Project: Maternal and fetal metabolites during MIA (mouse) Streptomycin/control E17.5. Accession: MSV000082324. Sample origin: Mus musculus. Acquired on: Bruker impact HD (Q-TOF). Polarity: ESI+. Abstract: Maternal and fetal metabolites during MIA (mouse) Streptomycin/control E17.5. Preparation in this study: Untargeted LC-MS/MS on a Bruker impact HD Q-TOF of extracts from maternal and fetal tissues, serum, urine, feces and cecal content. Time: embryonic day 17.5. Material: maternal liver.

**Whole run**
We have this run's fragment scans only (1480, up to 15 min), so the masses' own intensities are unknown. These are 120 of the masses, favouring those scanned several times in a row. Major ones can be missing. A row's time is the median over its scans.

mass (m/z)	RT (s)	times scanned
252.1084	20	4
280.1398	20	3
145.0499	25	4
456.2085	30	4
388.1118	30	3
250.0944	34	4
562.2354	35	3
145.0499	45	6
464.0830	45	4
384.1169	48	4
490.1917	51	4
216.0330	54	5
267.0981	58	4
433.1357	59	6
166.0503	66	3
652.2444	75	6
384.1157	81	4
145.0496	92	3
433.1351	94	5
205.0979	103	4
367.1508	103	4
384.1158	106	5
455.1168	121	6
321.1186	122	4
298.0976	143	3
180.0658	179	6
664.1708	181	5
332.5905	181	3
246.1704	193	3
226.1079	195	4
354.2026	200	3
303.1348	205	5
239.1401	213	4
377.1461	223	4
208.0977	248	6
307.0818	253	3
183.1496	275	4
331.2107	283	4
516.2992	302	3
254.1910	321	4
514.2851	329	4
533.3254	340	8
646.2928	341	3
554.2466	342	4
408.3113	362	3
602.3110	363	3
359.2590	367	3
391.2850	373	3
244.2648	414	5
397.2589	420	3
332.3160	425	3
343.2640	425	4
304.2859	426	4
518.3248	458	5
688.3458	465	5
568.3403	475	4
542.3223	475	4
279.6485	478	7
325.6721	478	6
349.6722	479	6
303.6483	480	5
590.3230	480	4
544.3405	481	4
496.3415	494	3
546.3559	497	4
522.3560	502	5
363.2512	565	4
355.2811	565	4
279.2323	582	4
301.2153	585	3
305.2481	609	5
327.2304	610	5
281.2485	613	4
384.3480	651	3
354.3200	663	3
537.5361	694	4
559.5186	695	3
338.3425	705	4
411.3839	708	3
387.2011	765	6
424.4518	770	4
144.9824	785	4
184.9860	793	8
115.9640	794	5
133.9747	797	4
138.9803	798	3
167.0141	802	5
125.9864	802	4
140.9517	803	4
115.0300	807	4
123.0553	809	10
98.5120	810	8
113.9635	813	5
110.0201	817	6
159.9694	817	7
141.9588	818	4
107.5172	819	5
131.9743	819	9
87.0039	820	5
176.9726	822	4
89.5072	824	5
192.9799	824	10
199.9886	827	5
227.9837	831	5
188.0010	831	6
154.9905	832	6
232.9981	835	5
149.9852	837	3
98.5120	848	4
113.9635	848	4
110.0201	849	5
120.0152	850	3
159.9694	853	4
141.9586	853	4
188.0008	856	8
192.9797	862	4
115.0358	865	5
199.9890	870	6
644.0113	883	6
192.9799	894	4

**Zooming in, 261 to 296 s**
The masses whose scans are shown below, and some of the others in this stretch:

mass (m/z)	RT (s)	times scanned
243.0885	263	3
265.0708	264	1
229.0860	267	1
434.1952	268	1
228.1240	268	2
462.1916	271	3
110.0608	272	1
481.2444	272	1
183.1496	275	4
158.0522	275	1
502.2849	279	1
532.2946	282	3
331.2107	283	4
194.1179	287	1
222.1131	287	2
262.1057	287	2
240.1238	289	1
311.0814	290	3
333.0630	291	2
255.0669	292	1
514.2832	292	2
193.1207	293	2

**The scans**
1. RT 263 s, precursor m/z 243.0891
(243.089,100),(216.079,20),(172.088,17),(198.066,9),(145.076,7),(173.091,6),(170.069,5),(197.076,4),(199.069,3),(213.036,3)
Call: [M+H]+ of C12H10N4O2, probably lumichrome, Cc1cc2nc3[nH]c(=O)[nH]c(=O)c3nc2cc1C. Likely class: Pteridines and derivatives.
Peaks:
- 243.089 C12H11N4O2+ precursor
- 216.079 C11H10N3O2+
- 198.066 C11H8N3O+
- 172.088 C10H10N3+
- 145.076 C9H9N2+
Ranked candidates for C12H10N4O2 [M+H]+:
- lumichrome, Cc1cc2nc3[nH]c(=O)[nH]c(=O)c3nc2cc1C: 84%
- none of these: 16%

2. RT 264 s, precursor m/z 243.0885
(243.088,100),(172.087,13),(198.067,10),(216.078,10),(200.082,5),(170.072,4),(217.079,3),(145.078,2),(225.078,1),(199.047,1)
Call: Tentative: lumichrome (C12H10N4O2, [M+H]+), Cc1cc2nc3[nH]c(=O)[nH]c(=O)c3nc2cc1C, or a close isomer.
Peaks:
- 243.088 C12H11N4O2+ precursor
- 216.078 C11H10N3O2+
- 200.082 C11H10N3O+
- 198.067 C11H8N3O+
- 172.087 C10H10N3+
- 170.072 C10H8N3+

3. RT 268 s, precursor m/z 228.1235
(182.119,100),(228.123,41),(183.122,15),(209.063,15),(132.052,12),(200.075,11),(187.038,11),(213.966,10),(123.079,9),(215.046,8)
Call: Ion formula probably C11H18NO4+.
Peaks:
- 228.123 C11H18NO4+ precursor
- 182.119 C10H16NO2+

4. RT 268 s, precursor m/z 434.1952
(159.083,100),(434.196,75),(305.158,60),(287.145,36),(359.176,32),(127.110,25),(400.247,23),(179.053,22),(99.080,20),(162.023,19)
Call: No formula scored well. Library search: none.

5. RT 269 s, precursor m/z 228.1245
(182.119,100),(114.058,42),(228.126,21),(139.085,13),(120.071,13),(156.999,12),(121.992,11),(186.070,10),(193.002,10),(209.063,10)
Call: Ion formula probably C11H18NO4+.

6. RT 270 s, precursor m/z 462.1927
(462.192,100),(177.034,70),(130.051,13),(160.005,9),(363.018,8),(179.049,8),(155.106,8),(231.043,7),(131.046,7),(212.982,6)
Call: Fragments with one fitting formula: 130.051 C5H8NO3+. Formula candidates: C19H32N3O8S+, score 0.10. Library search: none.

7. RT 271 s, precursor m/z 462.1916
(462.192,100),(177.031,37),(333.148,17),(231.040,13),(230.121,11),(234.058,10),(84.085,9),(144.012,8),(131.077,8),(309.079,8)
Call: Precursor loses C5H7NO3 to 333.148. Formula candidates: C19H32N3O8S+, score 0.08. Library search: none.

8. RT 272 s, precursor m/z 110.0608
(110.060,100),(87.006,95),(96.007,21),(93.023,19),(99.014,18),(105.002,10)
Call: Ion formula probably C6H8NO+. Some main peaks are unassigned, so the spectrum may be mixed.

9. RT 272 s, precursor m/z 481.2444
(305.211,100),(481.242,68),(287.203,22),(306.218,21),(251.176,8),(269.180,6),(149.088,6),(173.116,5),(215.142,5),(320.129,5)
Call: Ion C25H37O9+, likely [M+H]+ of C25H36O9; structure open. A better scan would help confirm this.
Peaks:
- 481.242 C25H37O9+ precursor
- 305.211 C19H29O3+
- 287.203 C19H27O2+
- 215.142 C15H19O+

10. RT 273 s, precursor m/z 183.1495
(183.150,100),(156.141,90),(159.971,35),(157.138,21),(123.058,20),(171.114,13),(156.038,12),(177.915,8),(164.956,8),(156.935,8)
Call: The ion is C10H19N2O+. A better scan would help confirm this. Some main peaks are unassigned, so the spectrum may be mixed.

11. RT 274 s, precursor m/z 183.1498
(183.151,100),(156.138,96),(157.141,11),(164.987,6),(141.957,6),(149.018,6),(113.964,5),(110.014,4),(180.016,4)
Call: Ion C10H19N2O+, likely [M+H]+ of C10H18N2O; structure open. A better scan would help confirm this.
Peaks:
- 183.151 C10H19N2O+ precursor
- 156.138 C9H18NO+

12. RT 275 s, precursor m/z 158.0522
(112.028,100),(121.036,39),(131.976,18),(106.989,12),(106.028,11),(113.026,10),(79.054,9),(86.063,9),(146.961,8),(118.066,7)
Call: Fragments with one fitting formula: 79.054 C6H7+. No formula scored well. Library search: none.

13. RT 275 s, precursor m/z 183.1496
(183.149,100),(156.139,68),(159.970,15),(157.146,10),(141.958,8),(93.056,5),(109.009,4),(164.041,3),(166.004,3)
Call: Ion C10H19N2O+, likely [M+H]+ of C10H18N2O; structure open. A better scan would help confirm this.
Peaks:
- 183.149 C10H19N2O+ precursor
- 156.139 C9H18NO+

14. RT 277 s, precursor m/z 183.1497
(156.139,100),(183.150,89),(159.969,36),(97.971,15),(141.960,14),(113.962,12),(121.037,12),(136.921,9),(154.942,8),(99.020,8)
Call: Ion C10H19N2O+, likely [M+H]+ of C10H18N2O; structure open. A better scan would help confirm this.
Peaks:
- 183.150 C10H19N2O+ precursor
- 156.139 C9H18NO+

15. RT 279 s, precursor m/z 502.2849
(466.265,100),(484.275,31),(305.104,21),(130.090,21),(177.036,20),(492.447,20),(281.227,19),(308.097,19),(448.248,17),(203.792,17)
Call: Ion formula probably C25H44NO7S+. A better scan would help confirm this.

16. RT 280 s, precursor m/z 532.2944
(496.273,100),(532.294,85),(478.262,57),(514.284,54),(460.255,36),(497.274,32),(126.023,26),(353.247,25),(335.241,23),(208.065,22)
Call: Ion C26H46NO8S+, likely [M+H]+ of C26H45NO8S; structure open. Likely class: Steroids and steroid derivatives.
Peaks:
- 532.294 C26H46NO8S+ precursor
- 514.284 C26H44NO7S+
- 496.273 C26H42NO6S+
- 478.262 C26H40NO5S+
- 460.255 C26H38NO4S+
- 353.247 C24H33O2+
- 208.065 C7H14NO4S+
- 126.023 C2H8NO3S+

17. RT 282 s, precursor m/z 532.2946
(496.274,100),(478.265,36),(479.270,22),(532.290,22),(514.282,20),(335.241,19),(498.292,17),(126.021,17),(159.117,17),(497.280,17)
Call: Ion formula probably C26H46NO8S+.
Peaks:
- 532.290 C26H46NO8S+ precursor
- 514.282 C26H44NO7S+
- 496.274 C26H42NO6S+
- 479.270 C23H43O8S+
- 478.265 C26H40NO5S+
- 159.117 C12H15+
Ranked candidates for C26H45NO8S [M+H]+:
- CCC12CCC(O)CC1C(O)C(O)C1C3CCC(C(C)CCC(=O)NCCS(=O)(=O)O)C3C(O)CC12: 15%
- CC(CC(O)C(=O)NCCS(=O)(=O)O)C1CC(O)C2C3C(O)CC4CC(O)CCC4(C)C3CCC12C: 6%
- none of these: 79%

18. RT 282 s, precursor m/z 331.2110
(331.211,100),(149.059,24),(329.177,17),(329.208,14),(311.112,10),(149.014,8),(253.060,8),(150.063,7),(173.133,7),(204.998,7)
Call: Fragments with one fitting formula: 173.133 C13H17+. No formula scored well. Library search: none.

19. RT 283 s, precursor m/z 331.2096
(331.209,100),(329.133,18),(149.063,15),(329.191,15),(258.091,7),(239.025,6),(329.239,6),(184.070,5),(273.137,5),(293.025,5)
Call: No formula scored well. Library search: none.

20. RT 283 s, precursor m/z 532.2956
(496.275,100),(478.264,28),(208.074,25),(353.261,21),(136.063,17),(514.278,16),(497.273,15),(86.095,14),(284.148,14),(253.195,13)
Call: Ion formula probably C26H46NO8S+.
Peaks:
- 496.275 C26H42NO6S+
- 478.264 C26H40NO5S+
- 253.195 C19H25+
Ranked candidates for C26H45NO8S [M+H]+:
- CCC12CCC(O)CC1C(O)C(O)C1C3CCC(C(C)CCC(=O)NCCS(=O)(=O)O)C3C(O)CC12: 10%
- CC(CC(O)C(=O)NCCS(=O)(=O)O)C1CC(O)C2C3C(O)CC4CC(O)CCC4(C)C3CCC12C: 8%
- CC(CCC(=O)NCCS(=O)(=O)O)C1CCC2C3C(O)CC4C(O)C(O)CCC4(C)C3CC(O)C12C: 7%
- CC(CC(O)C(=O)NCCS(=O)(=O)O)C1CCC2C3C(O)CC4CC(O)CCC4(C)C3CC(O)C12C: 6%
- none of these: 69%

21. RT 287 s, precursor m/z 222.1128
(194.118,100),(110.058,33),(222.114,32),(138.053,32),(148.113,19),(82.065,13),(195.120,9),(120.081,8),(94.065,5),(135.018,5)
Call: Ion C12H16NO3+, likely [M+H]+ of C12H15NO3; structure open. A better scan would help confirm this.
Peaks:
- 222.114 C12H16NO3+ precursor
- 194.118 C11H16NO2+
- 148.113 C10H14N+
- 120.081 C8H10N+
- 94.065 C6H8N+
- 82.065 C5H8N+

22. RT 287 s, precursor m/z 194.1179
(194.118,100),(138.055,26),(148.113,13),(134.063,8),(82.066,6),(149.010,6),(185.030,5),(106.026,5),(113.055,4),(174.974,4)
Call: The ion is C11H16NO2+. Possibly formed in the source.
Peaks:
- 194.118 C11H16NO2+ precursor
- 148.113 C10H14N+
- 138.055 C7H8NO2+
- 82.066 C5H8N+

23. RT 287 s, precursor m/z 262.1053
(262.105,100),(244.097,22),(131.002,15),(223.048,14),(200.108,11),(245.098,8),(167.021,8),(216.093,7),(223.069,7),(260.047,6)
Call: Ion formula probably C12H17NNaO4+. A better scan would help confirm this.

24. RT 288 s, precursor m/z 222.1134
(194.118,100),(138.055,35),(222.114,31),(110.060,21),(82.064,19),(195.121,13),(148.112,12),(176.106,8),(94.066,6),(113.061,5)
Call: The ion is C12H16NO3+.
Peaks:
- 222.114 C12H16NO3+ precursor
- 194.118 C11H16NO2+
- 176.106 C11H14NO+
- 148.112 C10H14N+
- 138.055 C7H8NO2+
- 113.061 C6H9O2+
- 110.060 C6H8NO+
- 94.066 C6H8N+
- 82.064 C5H8N+

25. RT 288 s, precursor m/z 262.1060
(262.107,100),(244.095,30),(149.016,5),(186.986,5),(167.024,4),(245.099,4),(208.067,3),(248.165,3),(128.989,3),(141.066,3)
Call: Ion formula probably C12H17NNaO4+. A better scan would help confirm this.
Peaks:
- 262.107 C12H17NNaO4+ precursor
- 244.095 C12H15NNaO3+

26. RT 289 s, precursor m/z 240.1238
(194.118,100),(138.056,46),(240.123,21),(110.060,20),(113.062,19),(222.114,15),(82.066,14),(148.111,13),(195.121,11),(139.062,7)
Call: Ion C12H18NO4+, likely [M+H]+ of C12H17NO4; structure open.
Peaks:
- 240.123 C12H18NO4+ precursor
- 222.114 C12H16NO3+
- 194.118 C11H16NO2+
- 138.056 C7H8NO2+
- 110.060 C6H8NO+
- 82.066 C5H8N+

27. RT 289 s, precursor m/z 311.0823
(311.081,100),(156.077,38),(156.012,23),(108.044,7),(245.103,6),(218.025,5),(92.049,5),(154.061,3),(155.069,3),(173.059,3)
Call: Level 2: Sulfadimethoxine | C12H14N4O4S | [M+H]+ | COc1cc(NS(=O)(=O)c2ccc(N)cc2)nc(OC)n1 Alternative with the same formula: Sulfadoxine (COc1ncnc(NS(=O)(=O)c2ccc(N)cc2)c1OC).
Peaks:
- 311.081 C12H15N4O4S+ precursor
- 245.103 C12H13N4O2+
- 218.025 C6H8N3O4S+
- 156.077 C6H10N3O2+
- 156.012 C6H6NO2S+
- 154.061 C6H8N3O2+
- 108.044 C6H6NO+
- 92.049 C6H6N+

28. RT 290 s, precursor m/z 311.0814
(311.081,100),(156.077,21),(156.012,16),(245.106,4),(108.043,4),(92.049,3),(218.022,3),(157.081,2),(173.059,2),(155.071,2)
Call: [M+H]+, C12H14N4O4S, COc1cc(NS(=O)(=O)c2ccc(N)cc2)nc(OC)n1, Sulfadimethoxine [level 2] Ambiguous: Sulfadoxine (COc1ncnc(NS(=O)(=O)c2ccc(N)cc2)c1OC) fits too.
Peaks:
- 311.081 C12H15N4O4S+ precursor
- 218.022 C6H8N3O4S+
- 156.077 C6H10N3O2+
- 156.012 C6H6NO2S+
- 155.071 C8H11O3+
- 92.049 C6H6N+

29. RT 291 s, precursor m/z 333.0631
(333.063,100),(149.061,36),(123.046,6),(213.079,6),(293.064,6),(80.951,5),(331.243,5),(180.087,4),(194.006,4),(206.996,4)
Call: Elutes with scan 27, and together they fit one molecule, C12H14N4O4S, as [M+H]+ there and [M+Na]+ here. [M+Na]+ of C12H14N4O4S, probably Sulfadimethoxine, COc1cc(NS(=O)(=O)c2ccc(N)cc2)nc(OC)n1. This ion alone may not settle the call.
Peaks:
- 333.063 C12H14N4NaO4S+ precursor
- 206.996 C5H4N4NaO2S+
- 149.061 C9H9O2+

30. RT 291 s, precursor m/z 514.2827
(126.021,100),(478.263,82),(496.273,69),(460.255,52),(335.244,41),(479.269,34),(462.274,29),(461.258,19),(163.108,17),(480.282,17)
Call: Ion formula probably C26H44NO7S+.
Peaks:
- 496.273 C26H42NO6S+
- 478.263 C26H40NO5S+
- 460.255 C26H38NO4S+
- 335.244 C17H35O6+
Ranked candidates for C26H43NO7S [M+H]+:
- 7-oxo-taurodeoxycholate, CC(CCC(=O)NCCS(=O)(=O)O)C1CCC2C3C(=O)CC4CC(O)CCC4(C)C3CC(O)C12C: 31%
- CC(CCC(=O)NCCS(=O)(=O)O)C1CCC23C4C(CC(O)C12C)C1(C)CCC(O)CC1CC43O: 4%
- none of these: 65%

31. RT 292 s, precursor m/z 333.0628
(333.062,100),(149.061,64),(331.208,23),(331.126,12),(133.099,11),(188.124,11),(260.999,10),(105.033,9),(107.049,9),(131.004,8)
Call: Appears at about the same time as scan 27, and the two masses fit one molecule, C12H14N4O4S, as [M+H]+ there and [M+Na]+ here. [M+Na]+ of C12H14N4O4S, probably Sulfadimethoxine, COc1cc(NS(=O)(=O)c2ccc(N)cc2)nc(OC)n1. This ion alone may not settle the call.
Peaks:
- 333.062 C12H14N4NaO4S+ precursor
- 149.061 C9H9O2+
- 107.049 C7H7O+
- 105.033 C7H5O+

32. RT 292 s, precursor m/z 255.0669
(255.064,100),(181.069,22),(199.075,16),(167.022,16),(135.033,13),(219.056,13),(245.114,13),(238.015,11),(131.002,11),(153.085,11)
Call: Ion formula probably C15H11O4+. A better scan would help confirm this.

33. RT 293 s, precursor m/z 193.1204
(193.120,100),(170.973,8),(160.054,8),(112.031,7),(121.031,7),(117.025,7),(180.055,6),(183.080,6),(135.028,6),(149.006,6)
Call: Ion formula probably C10H18NaO2+. A better scan would help confirm this.

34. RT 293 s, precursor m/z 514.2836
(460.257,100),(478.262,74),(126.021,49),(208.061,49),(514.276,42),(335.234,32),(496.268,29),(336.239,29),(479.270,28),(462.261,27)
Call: Ion formula probably C26H44NO7S+.
Peaks:
- 478.262 C26H40NO5S+
- 336.239 C16H34NO6+
- 208.061 C10H10NO4+
- 126.021 C2H8NO3S+
Ranked candidates for C26H43NO7S [M+H]+:
- 7-oxo-taurodeoxycholate, CC(CCC(=O)NCCS(=O)(=O)O)C1CCC2C3C(=O)CC4CC(O)CCC4(C)C3CC(O)C12C: 28%
- none of these: 72%

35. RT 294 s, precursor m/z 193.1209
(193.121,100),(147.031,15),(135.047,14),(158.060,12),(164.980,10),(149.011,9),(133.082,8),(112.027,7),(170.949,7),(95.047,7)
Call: Ion formula probably C10H18NaO2+. A better scan would help confirm this.

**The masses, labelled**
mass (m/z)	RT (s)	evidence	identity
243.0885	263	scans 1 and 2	likely lumichrome, C12H10N4O2 [M+H]+
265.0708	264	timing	probably [M+Na]+ of the molecule that gives 243.0885 (likely lumichrome)
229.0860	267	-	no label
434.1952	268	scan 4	no label
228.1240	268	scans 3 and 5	tentatively C11H18NO4+
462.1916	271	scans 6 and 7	no label
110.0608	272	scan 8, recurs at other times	tentatively C6H8NO+ (the spectrum may be mixed) (perhaps background, or a peak's tail)
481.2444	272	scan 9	probably C25H36O9 [M+H]+
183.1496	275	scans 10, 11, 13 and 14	probably C10H18N2O [M+H]+
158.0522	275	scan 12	no label
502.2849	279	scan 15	tentatively C25H44NO7S+
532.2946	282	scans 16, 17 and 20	probably C26H45NO8S [M+H]+
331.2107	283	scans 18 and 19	no label
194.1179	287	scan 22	C11H16NO2+
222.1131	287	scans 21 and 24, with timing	probably [M+H-H2O]+ of the molecule that gives 240.1238 (C12H17NO4)
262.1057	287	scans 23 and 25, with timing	probably [M+Na]+ of the molecule that gives 240.1238 (C12H17NO4)
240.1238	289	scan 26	probably C12H17NO4 [M+H]+
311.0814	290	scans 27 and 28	putatively Sulfadimethoxine or an isomer, C12H14N4O4S [M+H]+, often an added standard
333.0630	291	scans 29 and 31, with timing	probably [M+Na]+ of the molecule that gives 311.0814 (putatively Sulfadimethoxine or an isomer), often an added standard
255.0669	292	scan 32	tentatively C15H11O4+
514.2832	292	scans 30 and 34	tentatively C26H44NO7S+
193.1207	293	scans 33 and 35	tentatively C10H18NaO2+

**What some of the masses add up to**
- At 263 s, 2 masses probably come from one molecule, likely lumichrome (C12H10N4O2): 243.0885 [M+H]+ and 265.0708 [M+Na]+.
- At 289 s, 3 masses probably come from one molecule, C12H17NO4: 240.1238 [M+H]+, 262.1057 [M+Na]+ and 222.1131 [M+H-H2O]+.
- At 290 s, 2 masses probably come from one molecule, putatively Sulfadimethoxine or an isomer (C12H14N4O4S), often an added standard: 311.0814 [M+H]+ and 333.0630 [M+Na]+.